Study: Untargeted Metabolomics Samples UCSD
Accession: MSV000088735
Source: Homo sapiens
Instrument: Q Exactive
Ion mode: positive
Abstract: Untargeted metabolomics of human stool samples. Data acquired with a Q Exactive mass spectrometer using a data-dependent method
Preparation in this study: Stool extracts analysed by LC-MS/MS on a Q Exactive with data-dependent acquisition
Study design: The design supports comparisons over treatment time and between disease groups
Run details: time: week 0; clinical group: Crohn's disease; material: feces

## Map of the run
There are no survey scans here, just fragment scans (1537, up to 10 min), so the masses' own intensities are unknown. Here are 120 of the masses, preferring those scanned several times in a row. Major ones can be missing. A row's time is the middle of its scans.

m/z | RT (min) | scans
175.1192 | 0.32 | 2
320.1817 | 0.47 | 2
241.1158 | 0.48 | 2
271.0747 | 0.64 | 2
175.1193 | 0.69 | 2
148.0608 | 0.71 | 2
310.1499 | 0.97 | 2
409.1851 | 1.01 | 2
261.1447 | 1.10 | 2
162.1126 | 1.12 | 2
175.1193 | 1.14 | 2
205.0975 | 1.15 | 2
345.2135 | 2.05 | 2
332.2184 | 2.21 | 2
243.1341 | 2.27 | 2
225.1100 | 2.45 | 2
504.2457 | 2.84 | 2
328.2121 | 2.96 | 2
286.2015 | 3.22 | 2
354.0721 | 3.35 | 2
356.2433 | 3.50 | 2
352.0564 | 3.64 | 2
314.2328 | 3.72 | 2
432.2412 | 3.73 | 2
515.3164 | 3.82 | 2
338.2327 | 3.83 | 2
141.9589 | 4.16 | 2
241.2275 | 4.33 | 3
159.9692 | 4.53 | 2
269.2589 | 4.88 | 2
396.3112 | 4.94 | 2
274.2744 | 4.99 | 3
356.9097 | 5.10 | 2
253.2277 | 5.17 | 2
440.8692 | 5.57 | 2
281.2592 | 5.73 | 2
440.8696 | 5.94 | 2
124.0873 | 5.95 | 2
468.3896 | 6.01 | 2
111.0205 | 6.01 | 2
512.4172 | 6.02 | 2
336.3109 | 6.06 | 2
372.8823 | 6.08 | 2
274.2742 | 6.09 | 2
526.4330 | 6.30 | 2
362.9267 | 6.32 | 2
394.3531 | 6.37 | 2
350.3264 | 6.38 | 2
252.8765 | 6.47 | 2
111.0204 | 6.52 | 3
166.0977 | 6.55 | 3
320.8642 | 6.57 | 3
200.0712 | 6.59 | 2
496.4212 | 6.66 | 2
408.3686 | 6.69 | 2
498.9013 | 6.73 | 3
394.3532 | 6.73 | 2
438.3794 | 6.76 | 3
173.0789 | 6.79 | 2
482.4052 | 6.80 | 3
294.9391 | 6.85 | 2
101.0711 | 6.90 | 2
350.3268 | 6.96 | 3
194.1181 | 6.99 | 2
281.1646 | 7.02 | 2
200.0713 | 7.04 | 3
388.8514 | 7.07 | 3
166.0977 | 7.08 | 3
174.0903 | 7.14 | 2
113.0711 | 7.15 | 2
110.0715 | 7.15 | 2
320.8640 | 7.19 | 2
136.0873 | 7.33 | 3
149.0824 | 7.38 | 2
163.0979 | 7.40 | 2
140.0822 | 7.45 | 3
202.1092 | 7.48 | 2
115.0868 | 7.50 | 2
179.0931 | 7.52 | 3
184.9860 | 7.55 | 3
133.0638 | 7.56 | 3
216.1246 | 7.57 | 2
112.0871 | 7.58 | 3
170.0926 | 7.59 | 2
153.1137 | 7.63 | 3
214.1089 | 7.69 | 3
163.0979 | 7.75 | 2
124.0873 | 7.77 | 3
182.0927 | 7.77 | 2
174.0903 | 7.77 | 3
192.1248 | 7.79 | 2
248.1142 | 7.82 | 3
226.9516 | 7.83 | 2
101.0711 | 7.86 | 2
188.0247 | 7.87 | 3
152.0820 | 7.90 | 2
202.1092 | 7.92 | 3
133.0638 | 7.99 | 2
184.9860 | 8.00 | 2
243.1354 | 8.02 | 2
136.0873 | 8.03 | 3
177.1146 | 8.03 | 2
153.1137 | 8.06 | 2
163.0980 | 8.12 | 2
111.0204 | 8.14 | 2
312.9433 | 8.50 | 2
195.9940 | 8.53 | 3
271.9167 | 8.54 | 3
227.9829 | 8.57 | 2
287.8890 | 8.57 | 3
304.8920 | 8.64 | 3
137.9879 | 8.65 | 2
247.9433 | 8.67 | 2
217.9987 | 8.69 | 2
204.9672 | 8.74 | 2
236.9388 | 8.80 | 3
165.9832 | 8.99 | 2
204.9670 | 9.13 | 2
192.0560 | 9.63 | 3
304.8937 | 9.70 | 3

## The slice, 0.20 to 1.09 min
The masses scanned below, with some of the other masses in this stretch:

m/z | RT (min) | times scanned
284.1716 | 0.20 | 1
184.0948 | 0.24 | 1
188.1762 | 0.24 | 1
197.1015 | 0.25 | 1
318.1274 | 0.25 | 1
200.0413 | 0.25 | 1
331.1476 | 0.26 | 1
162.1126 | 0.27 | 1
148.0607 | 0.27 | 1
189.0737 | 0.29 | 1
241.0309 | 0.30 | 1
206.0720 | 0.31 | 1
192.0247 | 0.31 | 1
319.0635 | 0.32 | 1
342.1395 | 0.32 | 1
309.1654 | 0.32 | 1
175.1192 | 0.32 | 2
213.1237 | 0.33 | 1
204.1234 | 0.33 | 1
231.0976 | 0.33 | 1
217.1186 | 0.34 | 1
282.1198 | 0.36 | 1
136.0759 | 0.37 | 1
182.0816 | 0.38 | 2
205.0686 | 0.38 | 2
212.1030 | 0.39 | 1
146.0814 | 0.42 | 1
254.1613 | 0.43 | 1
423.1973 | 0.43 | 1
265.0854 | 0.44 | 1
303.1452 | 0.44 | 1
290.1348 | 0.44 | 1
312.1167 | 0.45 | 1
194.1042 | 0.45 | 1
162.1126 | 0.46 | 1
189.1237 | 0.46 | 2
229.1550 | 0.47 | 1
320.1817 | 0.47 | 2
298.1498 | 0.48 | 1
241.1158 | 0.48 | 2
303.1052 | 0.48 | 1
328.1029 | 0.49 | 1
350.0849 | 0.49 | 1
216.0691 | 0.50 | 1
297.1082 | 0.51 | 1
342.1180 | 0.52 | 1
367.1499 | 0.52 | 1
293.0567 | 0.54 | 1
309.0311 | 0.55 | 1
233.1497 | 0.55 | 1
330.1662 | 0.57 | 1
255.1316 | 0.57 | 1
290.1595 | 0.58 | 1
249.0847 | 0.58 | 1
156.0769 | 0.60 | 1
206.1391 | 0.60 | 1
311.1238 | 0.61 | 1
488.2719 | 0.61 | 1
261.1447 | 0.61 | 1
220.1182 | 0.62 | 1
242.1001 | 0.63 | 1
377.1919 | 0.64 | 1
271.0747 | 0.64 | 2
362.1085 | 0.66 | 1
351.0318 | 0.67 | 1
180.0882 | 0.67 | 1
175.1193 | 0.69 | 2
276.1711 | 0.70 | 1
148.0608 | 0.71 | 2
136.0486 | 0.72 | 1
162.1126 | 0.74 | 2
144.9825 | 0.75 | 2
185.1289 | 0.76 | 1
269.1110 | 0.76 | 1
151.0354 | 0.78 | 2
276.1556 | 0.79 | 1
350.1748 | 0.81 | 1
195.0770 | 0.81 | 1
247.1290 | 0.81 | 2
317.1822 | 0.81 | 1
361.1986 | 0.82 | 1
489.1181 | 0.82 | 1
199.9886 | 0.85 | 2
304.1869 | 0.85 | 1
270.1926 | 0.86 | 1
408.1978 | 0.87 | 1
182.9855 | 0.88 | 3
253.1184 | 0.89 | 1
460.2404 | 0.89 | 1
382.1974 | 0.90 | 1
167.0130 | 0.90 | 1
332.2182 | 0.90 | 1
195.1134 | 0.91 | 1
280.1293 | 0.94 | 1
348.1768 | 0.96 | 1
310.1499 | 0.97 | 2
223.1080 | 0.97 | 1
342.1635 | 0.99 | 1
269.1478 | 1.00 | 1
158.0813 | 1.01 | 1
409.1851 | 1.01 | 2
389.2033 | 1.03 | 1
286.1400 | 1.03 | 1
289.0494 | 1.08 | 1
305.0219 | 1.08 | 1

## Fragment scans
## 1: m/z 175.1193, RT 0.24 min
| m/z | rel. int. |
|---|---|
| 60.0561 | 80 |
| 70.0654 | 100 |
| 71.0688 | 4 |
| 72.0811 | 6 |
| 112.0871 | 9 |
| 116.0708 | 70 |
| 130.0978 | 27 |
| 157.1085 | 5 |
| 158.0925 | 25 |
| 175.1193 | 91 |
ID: Neutral formula C6H14N4O2 ([M+H]+); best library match Arginine, SMILES N=C(N)NCCCC(N)C(=O)O. Compound class: Organic acids and derivatives / Carboxylic acids and derivatives.
Assigned peaks:
- 70.0654: C4H8N+ (C2H7N3O2 lost)
- 72.0811: C4H10N+ (C2H5N3O2 lost)
- 112.0871: C5H10N3+ (CH5NO2 lost)
- 116.0708: C5H10NO2+ (*CCCC(N)C(=O)O)
- 130.0978: C5H12N3O+ (CH3NO lost)
- 157.1085: C6H13N4O+ (H2O lost)
- 158.0925: C6H12N3O2+ (NH3 lost)
- 175.1193: C6H15N4O2+ (precursor)

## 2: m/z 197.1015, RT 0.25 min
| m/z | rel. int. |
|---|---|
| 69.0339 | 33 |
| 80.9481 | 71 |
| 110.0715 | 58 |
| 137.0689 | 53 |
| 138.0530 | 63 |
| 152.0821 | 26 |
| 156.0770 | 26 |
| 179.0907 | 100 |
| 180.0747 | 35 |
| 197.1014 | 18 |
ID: Appears at about the same time as scan 1, and the two masses fit one molecule, C6H14N4O2, as [M+H]+ there and [M+Na]+ here. So this ion is probably C6H14N4NaO2+.
Assigned peaks:
- 69.0339: C4H5O+ (C2H9N4NaO lost)
- 110.0715: C5H8N3+
- 137.0689: C5H10N2NaO+ (CH4N2O lost)
- 138.0530: C5H9NNaO2+ (CH5N3 lost)
- 156.0770: C6H10N3O2+
- 179.0907: C6H12N4NaO+ (H2O lost)
- 180.0747: C6H11N3NaO2+ (NH3 lost)
- 197.1014: C6H14N4NaO2+ (precursor)
Chance of each structure for C6H14N4O2 [M+Na]+:
- Arginine, NC(N)=NCCCC(N)C(=O)O: 27%
- something else: 73%

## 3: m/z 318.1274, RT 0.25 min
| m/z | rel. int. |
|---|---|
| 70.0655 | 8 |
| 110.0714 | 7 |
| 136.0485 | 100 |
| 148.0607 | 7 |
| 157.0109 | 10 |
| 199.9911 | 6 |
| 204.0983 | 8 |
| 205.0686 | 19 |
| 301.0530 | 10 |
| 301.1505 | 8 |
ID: Small ions: 148.0607 C5H10NO4+, 110.0714 C5H8N3+, 70.0655 C4H8N+.

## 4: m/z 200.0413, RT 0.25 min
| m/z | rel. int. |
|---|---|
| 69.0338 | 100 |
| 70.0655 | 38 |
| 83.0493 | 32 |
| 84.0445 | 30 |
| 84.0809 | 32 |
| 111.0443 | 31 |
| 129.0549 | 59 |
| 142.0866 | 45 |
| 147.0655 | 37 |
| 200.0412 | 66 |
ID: Small ions: 84.0445 C4H6NO+. Possible markers: 84.0445 (glutamate or glutamine fragment).

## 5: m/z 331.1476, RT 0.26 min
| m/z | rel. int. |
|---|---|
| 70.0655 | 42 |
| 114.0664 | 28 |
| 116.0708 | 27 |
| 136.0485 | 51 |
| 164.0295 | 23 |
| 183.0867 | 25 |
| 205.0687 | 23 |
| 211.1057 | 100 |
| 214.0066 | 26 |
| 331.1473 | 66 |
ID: Likely formula C12H24N2O7 ([M+Na]+, ion C12H24N2NaO7+). This ion alone may not settle the call. (p = 0.86).
Assigned peaks:
- 70.0655: C4H8N+
- 116.0708: C5H10NO2+
- 183.0867: C6H15O6+ (C6H9N2NaO lost)
- 205.0687: C6H14NaO6+ (C6H10N2O lost)
- 211.1057: C8H16N2NaO3+ (C4H8O4 lost)
- 331.1473: C12H24N2NaO7+ (precursor)

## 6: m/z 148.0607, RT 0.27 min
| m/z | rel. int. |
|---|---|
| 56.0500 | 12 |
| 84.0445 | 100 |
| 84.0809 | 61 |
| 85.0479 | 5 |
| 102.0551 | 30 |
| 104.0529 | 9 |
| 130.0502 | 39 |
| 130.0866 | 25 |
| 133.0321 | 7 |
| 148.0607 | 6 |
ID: C5H9NO4, seen as [M+H]+; assigned to glutamic acid, NC(CCC(=O)O)C(=O)O. (p = 0.99). Likely class: Carboxylic acids and derivatives.
Assigned peaks:
- 56.0500: C3H6N+ (C2H4O4 lost)
- 84.0445: C4H6NO+ (CH2O2 + H2O lost)
- 102.0551: C4H8NO2+ (CH2O2 lost)
- 130.0502: C5H8NO3+ (H2O lost)
- 148.0607: C5H10NO4+ (precursor)
Chance of each structure for C5H9NO4 [M+H]+:
- glutamic acid, NC(CCC(=O)O)C(=O)O: 99%
- something else: 1%

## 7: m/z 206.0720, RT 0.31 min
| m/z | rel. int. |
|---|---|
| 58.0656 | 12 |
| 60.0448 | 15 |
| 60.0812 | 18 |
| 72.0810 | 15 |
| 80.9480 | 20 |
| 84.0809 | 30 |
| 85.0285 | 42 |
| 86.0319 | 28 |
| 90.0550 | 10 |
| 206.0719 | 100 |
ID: No annotation.

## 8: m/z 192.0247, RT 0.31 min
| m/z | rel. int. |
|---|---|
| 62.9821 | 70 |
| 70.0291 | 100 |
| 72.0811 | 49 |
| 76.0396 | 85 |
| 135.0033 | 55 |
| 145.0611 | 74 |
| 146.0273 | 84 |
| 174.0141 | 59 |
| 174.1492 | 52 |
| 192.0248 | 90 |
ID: Comes out with scan 6, and the two masses fit one molecule, C5H9NO4, as [M+H]+ there and [M+2Na-H]+ here. Going by this scan only: Precursor loses H2O to 174.0141, C5H7NO3 to 62.9821.

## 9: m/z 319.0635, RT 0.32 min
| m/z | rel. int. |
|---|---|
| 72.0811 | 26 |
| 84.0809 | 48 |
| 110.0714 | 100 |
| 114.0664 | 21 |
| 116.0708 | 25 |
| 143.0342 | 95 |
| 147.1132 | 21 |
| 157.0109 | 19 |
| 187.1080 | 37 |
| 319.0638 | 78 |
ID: Precursor loses C6H10O5 to 157.0109. Small ions: 143.0342 C6H7O4+, 116.0708 C5H10NO2+, 114.0664 C4H8N3O+, 110.0714 C5H8N3+, 84.0809 C5H10N+, 72.0811 C4H10N+. Possible markers: 110.0714 (histidine immonium), 84.0809 (lysine or pipecolate immonium). Tentative formulas, best first: C8H11N6O8+ 0.24.

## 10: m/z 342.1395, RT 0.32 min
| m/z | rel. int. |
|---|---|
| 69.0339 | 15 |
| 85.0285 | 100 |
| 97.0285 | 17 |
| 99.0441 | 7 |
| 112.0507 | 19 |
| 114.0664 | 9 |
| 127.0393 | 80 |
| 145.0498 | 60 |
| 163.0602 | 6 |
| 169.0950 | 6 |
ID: Likely formula C12H20O10 ([M+NH4]+, ion C12H24NO10+). (p = 0.96).
Assigned peaks:
- 69.0339: C4H5O+
- 85.0285: C4H5O2+
- 97.0285: C5H5O2+
- 99.0441: C5H7O2+
- 127.0393: C6H7O3+
- 145.0498: C6H9O4+ (C6H15NO6 lost)
- 163.0602: C6H11O5+ (C6H13NO5 lost)
Chance of each structure for C12H20O10 [M+NH4]+:
- bis-fructose 2',1:2,1'-dianhydride, OCC1OC2(COC3(CO2)OC(CO)C(O)C3O)C(O)C1O: 11%
- OCC1OC(O)C(O)C(O)C1OC1OC2COC(C2O)C1O: 10%
- OCC1OC2OCC3(OCC(O)C(O)C3O)OC2C(O)C1O: 10%
- OCC1OC2OC3C(OC(CO)C(O)C3O)OC2C(O)C1O: 10%
- OCC1OC2OCC3(OC(CO)C(O)C3O)OC2C(O)C1O: 9%
- something else: 50%

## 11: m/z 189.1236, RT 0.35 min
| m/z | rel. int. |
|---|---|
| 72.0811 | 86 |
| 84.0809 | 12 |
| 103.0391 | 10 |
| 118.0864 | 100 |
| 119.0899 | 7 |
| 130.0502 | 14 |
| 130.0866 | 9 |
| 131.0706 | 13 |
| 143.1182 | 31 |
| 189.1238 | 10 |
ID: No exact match. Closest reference: Gly-Val, CC(C)C(NC(=O)CN)C(=O)O ([M+H]+ 175.1077), shifted by +14.0157 (+CH2). That gives C8H16N2O3 ([M+H]+). Likely change: one more CH2 (methylated form or homolog). The scaffold is a hypothesis.
Assigned peaks:
- 72.0811: C4H10N+ (C4H7NO3 lost)
- 84.0809: C5H10N+ (C3H7NO3 lost)
- 118.0864: C5H12NO2+ (C3H5NO lost)
- 130.0866: C6H12NO2+ (C2H5NO lost)
- 143.1182: C7H15N2O+ (CH2O2 lost)
- 189.1238: C8H17N2O3+ (precursor)

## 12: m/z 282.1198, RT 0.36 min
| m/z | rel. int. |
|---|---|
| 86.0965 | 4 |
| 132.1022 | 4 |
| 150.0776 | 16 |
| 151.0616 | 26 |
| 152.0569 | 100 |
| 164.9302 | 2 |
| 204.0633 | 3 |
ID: Best ion formula, uncertain: C11H16N5O4+. (p = 0.85).
Assigned peaks:
- 86.0965: C5H12N+ (C6H4N4O4 lost)
- 150.0776: C6H8N5+ (C5H8O4 lost)
- 151.0616: C6H7N4O+ (C5H9NO3 lost)
- 152.0569: C5H6N5O+ (C6H10O3 lost)

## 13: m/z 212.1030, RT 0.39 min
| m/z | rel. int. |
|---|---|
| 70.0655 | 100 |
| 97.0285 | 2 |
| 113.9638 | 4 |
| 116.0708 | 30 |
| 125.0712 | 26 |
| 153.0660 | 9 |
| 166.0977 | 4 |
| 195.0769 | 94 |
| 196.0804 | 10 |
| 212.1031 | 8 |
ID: Ion formula C9H14N3O3+; adduct and structure open. (p = 1.00).
Assigned peaks:
- 70.0655: C4H8N+ (C5H6N2O3 lost)
- 116.0708: C5H10NO2+ (C4H4N2O lost)
- 125.0712: C6H9N2O+ (C3H5NO2 lost)
- 153.0660: C7H9N2O2+ (C2H5NO lost)
- 195.0769: C9H11N2O3+ (NH3 lost)
- 212.1031: C9H14N3O3+ (precursor)

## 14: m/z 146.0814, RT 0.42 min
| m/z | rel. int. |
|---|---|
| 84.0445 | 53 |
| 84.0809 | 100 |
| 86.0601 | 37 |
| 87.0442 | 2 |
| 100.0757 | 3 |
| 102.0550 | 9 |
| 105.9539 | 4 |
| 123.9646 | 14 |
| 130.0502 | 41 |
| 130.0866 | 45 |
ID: [M+H]+ of C6H11NO3, probably 4-acetamidobutanoate, CC(=O)NCCCC(=O)O. (p = 0.79). Likely class: Carboxylic acids and derivatives.
Assigned peaks:
- 84.0445: C4H6NO+ (C2H6O2 lost)
- 84.0809: C5H10N+ (CH2O3 lost)
- 86.0601: C4H8NO+ (*CCNC(C)=O)
- 102.0550: C4H8NO2+ (C2H4O lost)
- 130.0502: C5H8NO3+ (CH4 lost)
Chance of each structure for C6H11NO3 [M+H]+:
- 4-acetamidobutanoate, CC(=O)NCCCC(=O)O: 79%
- something else: 21%

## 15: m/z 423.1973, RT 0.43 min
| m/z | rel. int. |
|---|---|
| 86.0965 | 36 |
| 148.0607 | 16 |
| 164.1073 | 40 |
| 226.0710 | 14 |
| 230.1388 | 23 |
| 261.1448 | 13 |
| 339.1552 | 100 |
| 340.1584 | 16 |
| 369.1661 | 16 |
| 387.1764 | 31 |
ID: Likely formula C17H30N2O10 ([M+H]+, ion C17H31N2O10+). (p = 0.95). Likely class: Carboxylic acids and derivatives.
Assigned peaks:
- 86.0965: C5H12N+
- 148.0607: C5H10NO4+
- 164.1073: C10H14NO+
- 226.0710: C10H12NO5+
- 230.1388: C11H20NO4+ (C6H11NO6 lost)
- 261.1448: C11H21N2O5+ (C6H10O5 lost)
- 339.1552: C16H23N2O6+
- 369.1661: C17H25N2O7+ (3 H2O lost)
- 387.1764: C17H27N2O8+ (2 H2O lost)
Chance of each structure for C17H30N2O10 [M+H]+:
- N-Fructosyl isoleucylglutamate, CCC(C)C(NCC1(O)OCC(O)C(O)C1O)C(=O)NC(CCC(=O)O)C(=O)O: 14%
- CC(C)CC(NCC(=O)C(O)C(O)C(O)CO)C(=O)NC(CCC(=O)O)C(=O)O (in silico): 10%
- something else: 76%

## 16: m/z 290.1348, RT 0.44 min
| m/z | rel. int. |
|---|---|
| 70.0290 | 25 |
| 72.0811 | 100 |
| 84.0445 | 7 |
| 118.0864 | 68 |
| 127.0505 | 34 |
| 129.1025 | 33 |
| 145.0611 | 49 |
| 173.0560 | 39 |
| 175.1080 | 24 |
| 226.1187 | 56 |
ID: Likely formula C11H19N3O6 ([M+H]+, ion C11H20N3O6+). (p = 1.00).
Assigned peaks:
- 70.0290: C3H4NO+
- 72.0811: C4H10N+
- 84.0445: C4H6NO+
- 118.0864: C5H12NO2+ (C6H8N2O4 lost)
- 127.0505: C5H7N2O2+ (C6H13NO4 lost)
- 129.1025: C6H13N2O+ (C5H7NO5 lost)
- 145.0611: C5H9N2O3+ (C6H11NO3 lost)
- 173.0560: C6H9N2O4+ (C5H11NO2 lost)
- 175.1080: C7H15N2O3+ (C4H5NO3 lost)
- 226.1187: C10H16N3O3+ (CH2O2 + H2O lost)
Chance of each structure for C11H19N3O6 [M+H]+:
- Asp-Gly-Val, CC(C)C(NC(=O)CNC(=O)C(N)CC(=O)O)C(=O)O: 14%
- CC(C)C(NC(=O)CNC(=O)CC(N)C(=O)O)C(=O)O (in silico): 4%
- something else: 82%

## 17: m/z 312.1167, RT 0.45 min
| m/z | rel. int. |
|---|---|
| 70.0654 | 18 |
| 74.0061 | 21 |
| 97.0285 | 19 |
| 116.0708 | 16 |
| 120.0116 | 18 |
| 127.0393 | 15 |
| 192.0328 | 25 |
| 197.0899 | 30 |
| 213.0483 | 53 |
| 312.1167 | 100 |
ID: Appears at about the same time as scan 16, and the two masses fit one molecule, C11H19N3O6, as [M+H]+ there and [M+Na]+ here. So this ion is probably C11H19N3NaO6+.
Assigned peaks:
- 70.0654: C4H8N+
- 97.0285: C5H5O2+
- 116.0708: C5H10NO2+ (C6H9N2NaO4 lost)
- 127.0393: C6H7O3+ (C5H12N3NaO3 lost)
- 197.0899: C7H14N2NaO3+ (C4H5NO3 lost)
- 213.0483: C6H10N2NaO5+ (C5H9NO lost)
- 312.1167: C11H19N3NaO6+ (precursor)

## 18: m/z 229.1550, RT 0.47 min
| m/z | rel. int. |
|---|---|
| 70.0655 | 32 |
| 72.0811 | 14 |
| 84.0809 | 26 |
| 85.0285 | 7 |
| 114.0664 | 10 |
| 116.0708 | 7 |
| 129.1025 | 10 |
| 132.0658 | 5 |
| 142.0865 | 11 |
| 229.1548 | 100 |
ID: Ion formula C11H21N2O3+; adduct and structure open. (p = 0.99).
Assigned peaks:
- 70.0655: C4H8N+ (C7H13NO3 lost)
- 72.0811: C4H10N+ (C7H11NO3 lost)
- 84.0809: C5H10N+ (C6H11NO3 lost)
- 85.0285: C4H5O2+ (C7H16N2O lost)
- 116.0708: C5H10NO2+ (C6H11NO lost)
- 129.1025: C6H13N2O+ (C5H8O2 lost)
- 132.0658: C5H10NO3+ (C6H11N lost)
- 142.0865: C7H12NO2+ (C4H9NO lost)
- 229.1548: C11H21N2O3+ (precursor)

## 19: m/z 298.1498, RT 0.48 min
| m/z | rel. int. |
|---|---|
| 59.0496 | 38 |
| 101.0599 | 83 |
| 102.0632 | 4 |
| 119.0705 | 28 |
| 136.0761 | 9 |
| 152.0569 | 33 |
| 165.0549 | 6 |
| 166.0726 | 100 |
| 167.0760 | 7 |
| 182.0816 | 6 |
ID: Best ion formula, uncertain: C11H24NO8+. This ion alone may not settle the call. (p = 0.79).
Assigned peaks:
- 59.0496: C3H7O+
- 101.0599: C5H9O2+ (C6H15NO6 lost)
- 119.0705: C5H11O3+ (C6H13NO5 lost)
- 136.0761: C8H10NO+
- 165.0549: C9H9O3+
- 182.0816: C9H12NO3+

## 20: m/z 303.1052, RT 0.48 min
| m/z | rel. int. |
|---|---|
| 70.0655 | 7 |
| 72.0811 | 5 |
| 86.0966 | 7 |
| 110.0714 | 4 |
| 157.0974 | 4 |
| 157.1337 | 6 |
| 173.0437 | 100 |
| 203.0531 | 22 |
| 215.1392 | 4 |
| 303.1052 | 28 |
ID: Small ions: 86.0966 C5H12N+, 72.0811 C4H10N+, 70.0655 C4H8N+.

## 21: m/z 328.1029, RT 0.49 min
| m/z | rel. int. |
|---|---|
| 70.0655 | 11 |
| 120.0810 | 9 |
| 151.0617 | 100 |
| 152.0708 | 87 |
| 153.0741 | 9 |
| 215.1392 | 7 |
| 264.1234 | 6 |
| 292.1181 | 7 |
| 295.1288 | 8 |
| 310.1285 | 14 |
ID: Ion formula C14H18NO8+; adduct and structure open. This ion alone may not settle the call.

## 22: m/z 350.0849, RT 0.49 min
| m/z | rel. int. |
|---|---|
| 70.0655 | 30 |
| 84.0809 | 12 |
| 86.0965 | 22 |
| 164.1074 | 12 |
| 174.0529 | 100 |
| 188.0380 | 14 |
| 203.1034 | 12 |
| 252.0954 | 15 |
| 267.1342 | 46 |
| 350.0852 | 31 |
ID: [M+Na]+ of C14H17NO8; a weak lead is Acetaminophen glucuronide, CC(=O)Nc1ccc(OC2OC(C(=O)O)C(O)C(O)C2O)cc1 or something close to it. (p = 0.55). Likely class: Organooxygen compounds.
Assigned peaks:
- 70.0655: C4H8N+
- 84.0809: C5H10N+
- 86.0965: C5H12N+
- 164.1074: C10H14NO+ (C4H3NaO7 lost)
- 174.0529: C8H9NNaO2+ (C6H8O6 lost)
- 350.0852: C14H17NNaO8+ (precursor)

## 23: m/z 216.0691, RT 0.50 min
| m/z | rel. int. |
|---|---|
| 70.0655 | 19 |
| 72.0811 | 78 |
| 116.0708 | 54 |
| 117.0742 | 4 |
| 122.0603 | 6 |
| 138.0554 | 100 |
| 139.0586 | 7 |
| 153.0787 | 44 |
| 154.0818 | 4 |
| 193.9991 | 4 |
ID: Likely formula C9H13NO3S ([M+H]+, ion C9H14NO3S+). (p = 0.72).
Assigned peaks:
- 70.0655: C4H8N+ (C5H6O3S lost)
- 72.0811: C4H10N+ (C5H4O3S lost)
- 116.0708: C5H10NO2+ (C4H4OS lost)
- 122.0603: C7H8NO+ (C2H6O2S lost)
- 138.0554: C7H8NO2+ (C2H6OS lost)
- 153.0787: C8H11NO2+•

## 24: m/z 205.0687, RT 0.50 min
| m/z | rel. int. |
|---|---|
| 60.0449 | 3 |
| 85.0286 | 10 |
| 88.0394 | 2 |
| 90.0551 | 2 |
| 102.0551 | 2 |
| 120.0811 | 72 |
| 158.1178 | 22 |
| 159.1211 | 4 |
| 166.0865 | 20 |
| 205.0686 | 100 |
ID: No annotation.

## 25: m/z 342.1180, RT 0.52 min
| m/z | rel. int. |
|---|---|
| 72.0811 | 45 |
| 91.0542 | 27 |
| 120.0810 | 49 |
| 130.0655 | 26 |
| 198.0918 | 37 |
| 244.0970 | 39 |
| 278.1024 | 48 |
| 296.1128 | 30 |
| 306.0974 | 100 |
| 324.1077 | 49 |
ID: Likely formula C15H19NO8 ([M+H]+, ion C15H20NO8+). (p = 0.94). Likely class: Carboxylic acids and derivatives.
Assigned peaks:
- 72.0811: C4H10N+
- 91.0542: C7H7+
- 120.0810: C8H10N+
- 130.0655: C9H8N+
- 198.0918: C13H12NO+
- 244.0970: C14H14NO3+
- 278.1024: C14H16NO5+ (CH2O2 + H2O lost)
- 296.1128: C14H18NO6+ (CH2O2 lost)
- 306.0974: C15H16NO6+ (2 H2O lost)
- 324.1077: C15H18NO7+ (H2O lost)
Chance of each structure for C15H19NO8 [M+H]+:
- O=C(O)C(Cc1ccccc1)NCC(=O)C(O)C(O)C(O)C(=O)O: 13%
- O=C(O)C(Cc1ccccc1)NC(=O)C1OC(O)C(O)C(O)C1O (in silico): 11%
- something else: 76%

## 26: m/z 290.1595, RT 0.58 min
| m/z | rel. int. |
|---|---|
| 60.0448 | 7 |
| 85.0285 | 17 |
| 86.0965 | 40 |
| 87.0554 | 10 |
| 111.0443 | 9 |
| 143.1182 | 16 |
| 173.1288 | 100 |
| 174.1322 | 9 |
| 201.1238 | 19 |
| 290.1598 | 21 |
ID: Likely formula C13H23NO6 ([M+H]+, ion C13H24NO6+). Much of the strong signal is not assigned to this ion.

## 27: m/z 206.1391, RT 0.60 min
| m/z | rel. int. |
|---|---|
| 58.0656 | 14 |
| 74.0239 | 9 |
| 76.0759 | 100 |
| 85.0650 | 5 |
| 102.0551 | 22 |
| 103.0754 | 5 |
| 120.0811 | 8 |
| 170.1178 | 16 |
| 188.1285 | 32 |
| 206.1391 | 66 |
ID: Level 2: Dexpanthenol | C9H19NO4 | [M+H]+ | C(O)(C(=O)NCCCO)C(C)(C)CO A positional isomer or stereoisomer could give the same spectrum. (Lipids and lipid-like molecules / Fatty Acyls).
Assigned peaks:
- 58.0656: C3H8N+ (C6H12O4 lost)
- 74.0239: C2H4NO2+ (C7H16O2 lost)
- 76.0759: C3H10NO+ (C6H10O3 lost)
- 85.0650: C5H9O+ (C4H11NO3 lost)
- 102.0551: C4H8NO2+ (*C(=O)NCCCO)
- 103.0754: C5H11O2+ (*C(O)C(C)(C)CO)
- 170.1178: C9H16NO2+ (2 H2O lost)
- 188.1285: C9H18NO3+ (H2O lost)
- 206.1391: C9H20NO4+ (precursor)

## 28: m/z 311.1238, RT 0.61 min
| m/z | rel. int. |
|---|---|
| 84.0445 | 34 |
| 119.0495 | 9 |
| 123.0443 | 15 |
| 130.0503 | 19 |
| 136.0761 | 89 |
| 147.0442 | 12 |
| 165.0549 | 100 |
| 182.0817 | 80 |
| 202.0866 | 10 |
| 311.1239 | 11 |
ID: [M+H]+, C14H18N2O6, NC(CCC(O)=NC(Cc1ccc(O)cc1)C(=O)O)C(=O)O, Glutamyltyrosine [level 2]. Class: Organic acids and derivatives > Carboxylic acids and derivatives.
Assigned peaks:
- 84.0445: C4H6NO+
- 119.0495: C8H7O+ (C6H12N2O5 lost)
- 123.0443: C7H7O2+ (C7H12N2O4 lost)
- 130.0503: C5H8NO3+ (C9H11NO3 lost)
- 136.0761: C8H10NO+ tyrosine immonium
- 147.0442: C9H7O2+ (C5H12N2O4 lost)
- 165.0549: C9H9O3+ (*C(Cc1ccc(O)cc1)C(=O)O)
- 182.0817: C9H12NO3+ (C5H7NO3 lost)
- 202.0866: C12H12NO2+ (C2H7NO4 lost)
- 311.1239: C14H19N2O6+ (precursor)

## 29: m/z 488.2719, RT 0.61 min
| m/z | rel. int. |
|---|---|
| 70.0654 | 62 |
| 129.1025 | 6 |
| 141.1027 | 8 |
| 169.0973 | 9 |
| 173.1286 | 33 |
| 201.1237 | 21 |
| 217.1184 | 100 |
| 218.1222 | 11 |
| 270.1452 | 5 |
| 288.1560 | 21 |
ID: Likely formula C21H37N5O8 ([M+H]+, ion C21H38N5O8+). (p = 0.99). Likely class: Polypeptides.
Assigned peaks:
- 70.0654: C4H8N+
- 129.1025: C6H13N2O+
- 141.1027: C7H13N2O+
- 169.0973: C8H13N2O2+
- 173.1286: C8H17N2O2+
- 201.1237: C9H17N2O3+
- 217.1184: C9H17N2O4+
- 270.1452: C12H20N3O4+
- 288.1560: C12H22N3O5+

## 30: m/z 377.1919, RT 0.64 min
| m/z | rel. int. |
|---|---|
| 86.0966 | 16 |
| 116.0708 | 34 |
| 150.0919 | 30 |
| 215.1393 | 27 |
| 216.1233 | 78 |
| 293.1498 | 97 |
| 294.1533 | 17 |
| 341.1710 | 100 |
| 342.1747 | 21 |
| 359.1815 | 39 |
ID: Likely formula C16H28N2O8 ([M+H]+, ion C16H29N2O8+). (p = 0.89). Likely class: Carboxylic acids and derivatives.
Assigned peaks:
- 86.0966: C5H12N+
- 116.0708: C5H10NO2+
- 150.0919: C9H12NO+
- 215.1393: C10H19N2O3+ (C6H10O5 lost)
- 216.1233: C10H18NO4+ (C6H11NO4 lost)
- 293.1498: C15H21N2O4+
- 341.1710: C16H25N2O6+ (2 H2O lost)
- 359.1815: C16H27N2O7+ (H2O lost)
Chance of each structure for C16H28N2O8 [M+H]+:
- CC(C)C(NCC(=O)C(O)C(O)C(O)CO)C(=O)N1CCCC1C(=O)O (in silico): 9%
- CC(C)C(NCC1(O)OC(CO)C(O)C1O)C(=O)N1CCCC1C(=O)O (in silico): 5%
- something else: 86%

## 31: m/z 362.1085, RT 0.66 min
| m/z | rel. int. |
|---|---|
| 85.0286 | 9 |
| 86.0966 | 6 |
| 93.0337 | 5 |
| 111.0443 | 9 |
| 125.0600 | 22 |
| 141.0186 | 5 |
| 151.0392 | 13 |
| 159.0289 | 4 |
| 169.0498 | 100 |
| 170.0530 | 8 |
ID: Ion formula C14H20NO10+; adduct and structure open. (p = 1.00).
Assigned peaks:
- 85.0286: C4H5O2+
- 93.0337: C6H5O+
- 111.0443: C6H7O2+
- 125.0600: C7H9O2+
- 141.0186: C6H5O4+
- 151.0392: C8H7O3+
- 169.0498: C8H9O4+ (C6H11NO6 lost)

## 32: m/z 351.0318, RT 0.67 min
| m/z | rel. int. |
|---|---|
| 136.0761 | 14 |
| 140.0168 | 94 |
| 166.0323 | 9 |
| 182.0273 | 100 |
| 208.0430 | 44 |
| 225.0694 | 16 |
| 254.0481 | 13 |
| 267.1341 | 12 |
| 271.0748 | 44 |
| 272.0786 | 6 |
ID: Likely formula C11H14N2O7S2 ([M+H]+, ion C11H15N2O7S2+). (p = 0.98). Likely class: Carboxylic acids and derivatives.
Assigned peaks:
- 136.0761: C8H10NO+
- 140.0168: C6H6NOS+
- 166.0323: C8H8NOS+ (C3H7NO6S lost)
- 182.0273: C8H8NO2S+ (C3H7NO5S lost)
- 208.0430: C10H10NO2S+ (CH5NO5S lost)
- 225.0694: C10H13N2O2S+ (CH2O5S lost)
- 254.0481: C11H12NO4S+ (H3NO3S lost)
- 271.0748: C11H15N2O4S+ (SO3 lost)
Chance of each structure for C11H14N2O7S2 [M+H]+:
- CC(=O)Nc1ccc(OS(=O)(=O)O)c(SCC(N)C(=O)O)c1 (in silico): 20%
- something else: 80%

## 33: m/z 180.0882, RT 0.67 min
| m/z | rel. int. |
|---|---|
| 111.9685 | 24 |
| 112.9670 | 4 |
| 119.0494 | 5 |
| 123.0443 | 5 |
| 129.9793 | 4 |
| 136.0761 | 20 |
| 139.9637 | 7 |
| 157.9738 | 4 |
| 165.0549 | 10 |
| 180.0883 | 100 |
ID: Best ion formula, uncertain: C7H10N5O+. The call may need more than this one scan.

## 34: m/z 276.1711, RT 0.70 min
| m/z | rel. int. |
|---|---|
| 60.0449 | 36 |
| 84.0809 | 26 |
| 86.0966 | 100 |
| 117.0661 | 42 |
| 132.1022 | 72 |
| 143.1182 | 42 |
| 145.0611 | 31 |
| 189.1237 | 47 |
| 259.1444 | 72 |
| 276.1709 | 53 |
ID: Ion formula C15H22N3O2+; adduct and structure open. (p = 0.98). Likely class: Carboxylic acids and derivatives.
Assigned peaks:
- 60.0449: C2H6NO+
- 84.0809: C5H10N+ (C10H12N2O2 lost)
- 86.0966: C5H12N+ (C10H10N2O2 lost)
- 117.0661: C4H9N2O2+ (C11H13N lost)
- 132.1022: C6H14NO2+ (C9H8N2 lost)
- 143.1182: C7H15N2O+ (C8H7NO lost)
- 259.1444: C15H19N2O2+ (NH3 lost)
- 276.1709: C15H22N3O2+ (precursor)
Chance of each structure for C15H21N3O2 [M+H]+:
- 3-(4-aminobutyl)-6-benzylpiperazine-2,5-dione, NCCCCC1NC(=O)C(Cc2ccccc2)NC1=O: 11%
- something else: 89%

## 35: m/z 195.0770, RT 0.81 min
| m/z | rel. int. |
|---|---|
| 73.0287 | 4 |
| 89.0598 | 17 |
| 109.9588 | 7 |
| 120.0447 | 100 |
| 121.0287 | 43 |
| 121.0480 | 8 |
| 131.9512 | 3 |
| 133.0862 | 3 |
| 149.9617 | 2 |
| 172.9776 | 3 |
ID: Tentatively 4-Aminohippuric acid, Nc1ccc(C(=O)NCC(=O)O)cc1 (C9H10N2O3, [M+H]+). (p = 0.57).
Assigned peaks:
- 73.0287: C3H5O2+ (C6H6N2O lost)
- 120.0447: C7H6NO+ (C2H5NO2 lost)
- 121.0287: C7H5O2+ (C2H6N2O lost)
Chance of each structure for C9H10N2O3 [M+H]+:
- 4-Aminohippuric acid, Nc1ccc(C(=O)NCC(=O)O)cc1: 57%
- something else: 43%

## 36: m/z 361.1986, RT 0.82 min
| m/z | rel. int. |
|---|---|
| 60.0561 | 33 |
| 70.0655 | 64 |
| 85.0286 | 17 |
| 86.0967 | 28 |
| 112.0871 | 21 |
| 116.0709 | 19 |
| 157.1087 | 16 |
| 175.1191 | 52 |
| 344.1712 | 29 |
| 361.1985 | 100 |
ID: Precursor loses NH3 to 344.1712. Tentative formulas, best first: C17H25N6O3+ 0.67. Top candidate: [M+H]+ of C17H24N6O3. Assuming C17H25N6O3+: fragment formulas: 344.1712 C17H22N5O3+, 175.1191 C6H15N4O2+, 157.1087 C6H13N4O+, 116.0709 C5H10NO2+, 112.0871 C5H10N3+, 86.0967 C5H12N+, 85.0286 C4H5O2+, 70.0655 C4H8N+.

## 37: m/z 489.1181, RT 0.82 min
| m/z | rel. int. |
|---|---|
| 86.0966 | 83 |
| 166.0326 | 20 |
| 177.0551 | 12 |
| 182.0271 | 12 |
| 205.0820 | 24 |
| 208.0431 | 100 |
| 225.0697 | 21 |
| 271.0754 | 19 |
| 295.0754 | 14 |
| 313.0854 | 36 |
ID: Likely formula C19H24N2O11S ([M+H]+, ion C19H25N2O11S+). (p = 0.91). Likely class: Carboxylic acids and derivatives. A better scan would help confirm this.
Assigned peaks:
- 86.0966: C5H12N+
- 166.0326: C8H8NOS+
- 177.0551: C10H9O3+
- 182.0271: C8H8NO2S+
- 205.0820: C7H13N2O5+
- 208.0431: C10H10NO2S+
- 271.0754: C11H15N2O4S+
- 295.0754: C13H15N2O4S+ (C6H10O7 lost)
- 313.0854: C13H17N2O5S+ (C6H8O6 lost)
Chance of each structure for C19H24N2O11S [M+H]+:
- CC(=O)Nc1ccc(O)c(SCC(NC(C)=O)C(=O)OC2OC(C(=O)O)C(O)C(O)C2O)c1 (in silico): 12%
- CC(=O)Nc1ccc(OC2OC(C(=O)O)C(O)C(O)C2O)c(SCC(NC(C)=O)C(=O)O)c1 (in silico): 8%
- something else: 80%

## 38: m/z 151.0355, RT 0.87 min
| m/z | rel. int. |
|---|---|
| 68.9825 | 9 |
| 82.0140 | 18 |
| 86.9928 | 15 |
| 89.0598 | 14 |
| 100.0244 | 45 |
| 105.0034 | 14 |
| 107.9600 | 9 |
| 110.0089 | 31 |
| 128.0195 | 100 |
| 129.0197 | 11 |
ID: Probably not a sample metabolite as such: magnesium adduct ion, MgC5H7N2O2+. (p = 0.79)

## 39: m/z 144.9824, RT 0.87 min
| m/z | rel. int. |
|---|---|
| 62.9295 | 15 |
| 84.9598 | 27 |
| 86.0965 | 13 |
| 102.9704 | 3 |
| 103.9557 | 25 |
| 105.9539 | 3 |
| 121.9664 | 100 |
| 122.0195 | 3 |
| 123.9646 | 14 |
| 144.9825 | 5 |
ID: Likely inorganic or metal-containing ion. (p = 0.80)

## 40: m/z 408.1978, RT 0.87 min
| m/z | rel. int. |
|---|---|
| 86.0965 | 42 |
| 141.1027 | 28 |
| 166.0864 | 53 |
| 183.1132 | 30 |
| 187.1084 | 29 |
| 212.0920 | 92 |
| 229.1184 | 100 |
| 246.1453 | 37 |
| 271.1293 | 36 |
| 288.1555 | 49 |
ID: Likely formula C16H29N3O9 ([M+H]+, ion C16H30N3O9+). (p = 0.98).
Assigned peaks:
- 86.0965: C5H12N+
- 141.1027: C7H13N2O+
- 166.0864: C9H12NO2+
- 183.1132: C9H15N2O2+
- 187.1084: C8H15N2O3+
- 212.0920: C10H14NO4+ (C6H16N2O5 lost)
- 229.1184: C10H17N2O4+ (C6H13NO5 lost)
- 246.1453: C10H20N3O4+ (C6H10O5 lost)
- 271.1293: C12H19N2O5+ (C4H11NO4 lost)
- 288.1555: C12H22N3O5+ (C4H8O4 lost)
Chance of each structure for C16H29N3O9 [M+H]+:
- CC(C)CC(NC(=O)C(N)CC(=O)NC1OC(CO)C(O)C(O)C1O)C(=O)O (in silico): 11%
- CCC(C)C(NC(=O)C(N)CC(=O)NC1OC(CO)C(O)C(O)C1O)C(=O)O (in silico): 4%
- something else: 85%

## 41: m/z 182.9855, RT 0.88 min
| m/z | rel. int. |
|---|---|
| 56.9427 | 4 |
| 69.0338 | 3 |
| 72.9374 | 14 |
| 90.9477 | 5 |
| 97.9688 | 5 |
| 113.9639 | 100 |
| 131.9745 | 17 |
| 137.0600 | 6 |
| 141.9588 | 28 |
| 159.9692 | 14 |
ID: Likely inorganic or metal-containing ion. (p = 0.80)

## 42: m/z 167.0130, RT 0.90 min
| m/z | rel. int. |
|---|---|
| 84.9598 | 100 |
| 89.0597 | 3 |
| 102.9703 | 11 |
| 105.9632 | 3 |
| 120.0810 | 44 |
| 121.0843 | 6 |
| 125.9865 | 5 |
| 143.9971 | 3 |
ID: Probably not a sample metabolite as such: calcium adduct ion, CaC5H7N2O2+. (p = 0.86)

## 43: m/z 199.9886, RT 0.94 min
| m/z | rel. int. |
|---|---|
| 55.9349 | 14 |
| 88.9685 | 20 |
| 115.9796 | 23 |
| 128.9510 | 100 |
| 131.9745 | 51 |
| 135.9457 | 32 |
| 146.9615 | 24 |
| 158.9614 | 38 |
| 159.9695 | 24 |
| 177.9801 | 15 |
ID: Likely inorganic or metal-containing ion. (p = 0.80)

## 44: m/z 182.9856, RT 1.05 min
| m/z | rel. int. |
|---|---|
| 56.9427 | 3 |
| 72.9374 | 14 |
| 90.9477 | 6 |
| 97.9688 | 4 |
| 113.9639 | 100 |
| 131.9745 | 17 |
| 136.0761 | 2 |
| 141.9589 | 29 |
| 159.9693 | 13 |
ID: Likely inorganic or metal-containing ion. (p = 0.80)

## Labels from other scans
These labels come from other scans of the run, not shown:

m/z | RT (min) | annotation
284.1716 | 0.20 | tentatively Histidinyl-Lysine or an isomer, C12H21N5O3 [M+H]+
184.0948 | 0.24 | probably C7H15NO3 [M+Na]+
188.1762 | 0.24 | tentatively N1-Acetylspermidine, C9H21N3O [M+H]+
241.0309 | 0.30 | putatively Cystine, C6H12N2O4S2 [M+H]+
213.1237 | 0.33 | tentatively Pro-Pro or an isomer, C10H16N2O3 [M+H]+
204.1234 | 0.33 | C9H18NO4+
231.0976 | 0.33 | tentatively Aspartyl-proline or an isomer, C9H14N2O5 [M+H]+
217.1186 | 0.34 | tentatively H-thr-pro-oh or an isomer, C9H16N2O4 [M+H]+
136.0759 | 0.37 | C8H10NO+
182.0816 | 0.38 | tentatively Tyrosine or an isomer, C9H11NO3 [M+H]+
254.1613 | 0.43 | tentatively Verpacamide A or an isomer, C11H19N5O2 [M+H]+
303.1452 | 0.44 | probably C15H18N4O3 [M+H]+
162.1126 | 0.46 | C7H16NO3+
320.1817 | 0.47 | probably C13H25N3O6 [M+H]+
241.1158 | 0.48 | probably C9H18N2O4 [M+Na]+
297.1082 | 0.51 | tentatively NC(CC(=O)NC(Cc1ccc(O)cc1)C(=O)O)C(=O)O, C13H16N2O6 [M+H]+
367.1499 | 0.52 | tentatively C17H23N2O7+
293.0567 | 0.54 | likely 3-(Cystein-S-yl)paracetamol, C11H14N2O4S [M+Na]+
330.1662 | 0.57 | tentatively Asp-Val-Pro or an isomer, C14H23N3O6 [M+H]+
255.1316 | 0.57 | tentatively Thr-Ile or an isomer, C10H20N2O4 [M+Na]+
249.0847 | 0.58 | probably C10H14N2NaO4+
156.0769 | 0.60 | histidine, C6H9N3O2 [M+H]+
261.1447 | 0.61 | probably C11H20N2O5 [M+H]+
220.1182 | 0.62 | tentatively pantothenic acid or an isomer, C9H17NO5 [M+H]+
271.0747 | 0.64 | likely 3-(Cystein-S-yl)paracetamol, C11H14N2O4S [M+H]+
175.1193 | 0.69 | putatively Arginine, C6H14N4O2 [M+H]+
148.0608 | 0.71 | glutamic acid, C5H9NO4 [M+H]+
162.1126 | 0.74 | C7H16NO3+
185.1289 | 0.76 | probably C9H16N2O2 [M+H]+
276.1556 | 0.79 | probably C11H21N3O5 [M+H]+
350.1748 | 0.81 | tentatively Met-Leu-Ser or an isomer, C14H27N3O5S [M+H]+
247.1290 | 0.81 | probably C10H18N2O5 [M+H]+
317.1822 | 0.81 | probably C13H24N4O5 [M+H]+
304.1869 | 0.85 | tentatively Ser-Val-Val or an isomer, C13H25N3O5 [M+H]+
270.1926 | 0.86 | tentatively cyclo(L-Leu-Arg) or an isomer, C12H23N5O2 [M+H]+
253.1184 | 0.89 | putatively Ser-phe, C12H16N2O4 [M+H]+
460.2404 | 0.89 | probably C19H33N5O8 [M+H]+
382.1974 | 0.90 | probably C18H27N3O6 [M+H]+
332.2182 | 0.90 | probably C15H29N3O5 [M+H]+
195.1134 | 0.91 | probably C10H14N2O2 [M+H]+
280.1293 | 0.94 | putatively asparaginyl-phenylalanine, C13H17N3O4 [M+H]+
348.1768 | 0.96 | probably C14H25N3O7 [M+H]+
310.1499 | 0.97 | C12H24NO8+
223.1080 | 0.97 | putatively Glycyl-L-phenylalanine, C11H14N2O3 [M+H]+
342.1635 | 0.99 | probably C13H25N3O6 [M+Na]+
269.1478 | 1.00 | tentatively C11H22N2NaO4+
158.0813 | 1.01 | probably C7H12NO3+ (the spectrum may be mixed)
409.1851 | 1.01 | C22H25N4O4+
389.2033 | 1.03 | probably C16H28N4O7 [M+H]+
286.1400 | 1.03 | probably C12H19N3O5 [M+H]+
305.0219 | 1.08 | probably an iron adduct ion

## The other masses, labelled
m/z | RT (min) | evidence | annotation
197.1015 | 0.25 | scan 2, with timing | probably [M+Na]+ of the molecule that gives 175.1192 (putatively Arginine)
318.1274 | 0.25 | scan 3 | unassigned
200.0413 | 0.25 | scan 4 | unassigned
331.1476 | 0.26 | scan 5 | probably C12H24N2O7 [M+Na]+
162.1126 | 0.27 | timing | probably [M+H]+ of the molecule that gives 184.0948 (C7H15NO3)
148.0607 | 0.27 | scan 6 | glutamic acid, C5H9NO4 [M+H]+
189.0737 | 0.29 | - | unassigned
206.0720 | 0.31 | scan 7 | unassigned
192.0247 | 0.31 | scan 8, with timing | probably [M+2Na-H]+ of the molecule that gives 148.0607 (glutamic acid)
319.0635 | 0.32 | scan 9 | unassigned
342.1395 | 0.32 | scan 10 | probably C12H20O10 [M+NH4]+
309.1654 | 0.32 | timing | probably [M+H]+ of the molecule that gives 331.1476 (C12H24N2O7)
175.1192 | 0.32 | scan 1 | putatively Arginine, C6H14N4O2 [M+H]+
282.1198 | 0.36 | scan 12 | tentatively C11H16N5O4+
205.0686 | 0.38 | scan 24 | unassigned
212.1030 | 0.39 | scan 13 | C9H14N3O3+
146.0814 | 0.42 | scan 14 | likely 4-acetamidobutanoate, C6H11NO3 [M+H]+
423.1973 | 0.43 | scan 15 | probably C17H30N2O10 [M+H]+
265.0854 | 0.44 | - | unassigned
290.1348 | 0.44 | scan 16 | probably C11H19N3O6 [M+H]+
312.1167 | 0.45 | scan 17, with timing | probably [M+Na]+ of the molecule that gives 290.1348 (C11H19N3O6)
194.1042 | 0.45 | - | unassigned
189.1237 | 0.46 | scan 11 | probably C8H16N2O3 [M+H]+
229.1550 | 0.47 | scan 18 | C11H21N2O3+
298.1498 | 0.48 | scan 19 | tentatively C11H24NO8+
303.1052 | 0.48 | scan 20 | unassigned
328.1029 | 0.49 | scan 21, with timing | probably [M+H]+ of the molecule that gives 350.0849 (tentatively Acetaminophen glucuronide or an isomer)
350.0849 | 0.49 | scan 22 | tentatively Acetaminophen glucuronide or an isomer, C14H17NO8 [M+Na]+
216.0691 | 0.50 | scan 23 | probably C9H13NO3S [M+H]+
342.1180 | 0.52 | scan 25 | probably C15H19NO8 [M+H]+
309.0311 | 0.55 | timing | probably [M+K]+ of the molecule that gives 293.0567 (likely 3-(Cystein-S-yl)paracetamol)
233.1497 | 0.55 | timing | probably [M+H]+ of the molecule that gives 255.1316 (tentatively Thr-Ile or an isomer)
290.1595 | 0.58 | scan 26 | probably C13H23NO6 [M+H]+ (the spectrum may be mixed)
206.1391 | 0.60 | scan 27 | putatively Dexpanthenol, C9H19NO4 [M+H]+
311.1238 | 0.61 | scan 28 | putatively Glutamyltyrosine, C14H18N2O6 [M+H]+
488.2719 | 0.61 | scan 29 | probably C21H37N5O8 [M+H]+
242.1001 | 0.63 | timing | probably [M+Na]+ of the molecule that gives 220.1182 (tentatively pantothenic acid or an isomer)
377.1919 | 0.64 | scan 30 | probably C16H28N2O8 [M+H]+
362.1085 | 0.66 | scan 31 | C14H20NO10+
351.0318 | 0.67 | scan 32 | probably C11H14N2O7S2 [M+H]+
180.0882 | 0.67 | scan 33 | tentatively C7H10N5O+
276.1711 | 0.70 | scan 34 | C15H22N3O2+
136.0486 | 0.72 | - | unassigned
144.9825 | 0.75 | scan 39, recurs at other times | probably an inorganic or metal-containing ion (perhaps background, or a peak's tail)
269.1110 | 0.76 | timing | probably [M+Na]+ of the molecule that gives 247.1290 (C10H18N2O5)
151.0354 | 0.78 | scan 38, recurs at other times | probably a magnesium adduct ion (perhaps background, or a peak's tail)
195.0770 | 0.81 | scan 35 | tentatively 4-Aminohippuric acid, C9H10N2O3 [M+H]+
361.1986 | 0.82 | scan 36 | unassigned
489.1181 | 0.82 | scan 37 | probably C19H24N2O11S [M+H]+
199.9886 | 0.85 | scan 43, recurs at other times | probably an inorganic or metal-containing ion (perhaps background, or a peak's tail)
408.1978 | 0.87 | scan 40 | probably C16H29N3O9 [M+H]+
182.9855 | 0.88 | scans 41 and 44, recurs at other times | probably an inorganic or metal-containing ion (perhaps background, or a peak's tail)
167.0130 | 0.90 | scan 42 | probably a calcium adduct ion
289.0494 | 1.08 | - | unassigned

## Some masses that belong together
- At 0.24 min, 2 masses probably come from one molecule, C7H15NO3: 184.0948 [M+Na]+ and 162.1126 [M+H]+.
- At 0.26 min, 2 masses probably come from one molecule, C12H24N2O7: 331.1476 [M+Na]+ and 309.1654 [M+H]+.
- At 0.27 min, 2 masses probably come from one molecule, glutamic acid (C5H9NO4): 148.0607 [M+H]+ and 192.0247 [M+2Na-H]+.
- At 0.32 min, 2 masses probably come from one molecule, putatively Arginine (C6H14N4O2): 175.1192 [M+H]+ and 197.1015 [M+Na]+.
- At 0.44 min, 2 masses probably come from one molecule, C11H19N3O6: 290.1348 [M+H]+ and 312.1167 [M+Na]+.
- At 0.49 min, 2 masses probably come from one molecule, tentatively Acetaminophen glucuronide or an isomer (C14H17NO8): 350.0849 [M+Na]+ and 328.1029 [M+H]+.
- At 0.54 min, 2 masses probably come from one molecule, likely 3-(Cystein-S-yl)paracetamol (C11H14N2O4S): 293.0567 [M+Na]+ and 309.0311 [M+K]+.
- At 0.57 min, 2 masses probably come from one molecule, tentatively Thr-Ile or an isomer (C10H20N2O4): 255.1316 [M+Na]+ and 233.1497 [M+H]+.
- At 0.62 min, 2 masses probably come from one molecule, tentatively pantothenic acid or an isomer (C9H17NO5): 220.1182 [M+H]+ and 242.1001 [M+Na]+.
- At 0.81 min, 2 masses probably come from one molecule, C10H18N2O5: 247.1290 [M+H]+ and 269.1110 [M+Na]+.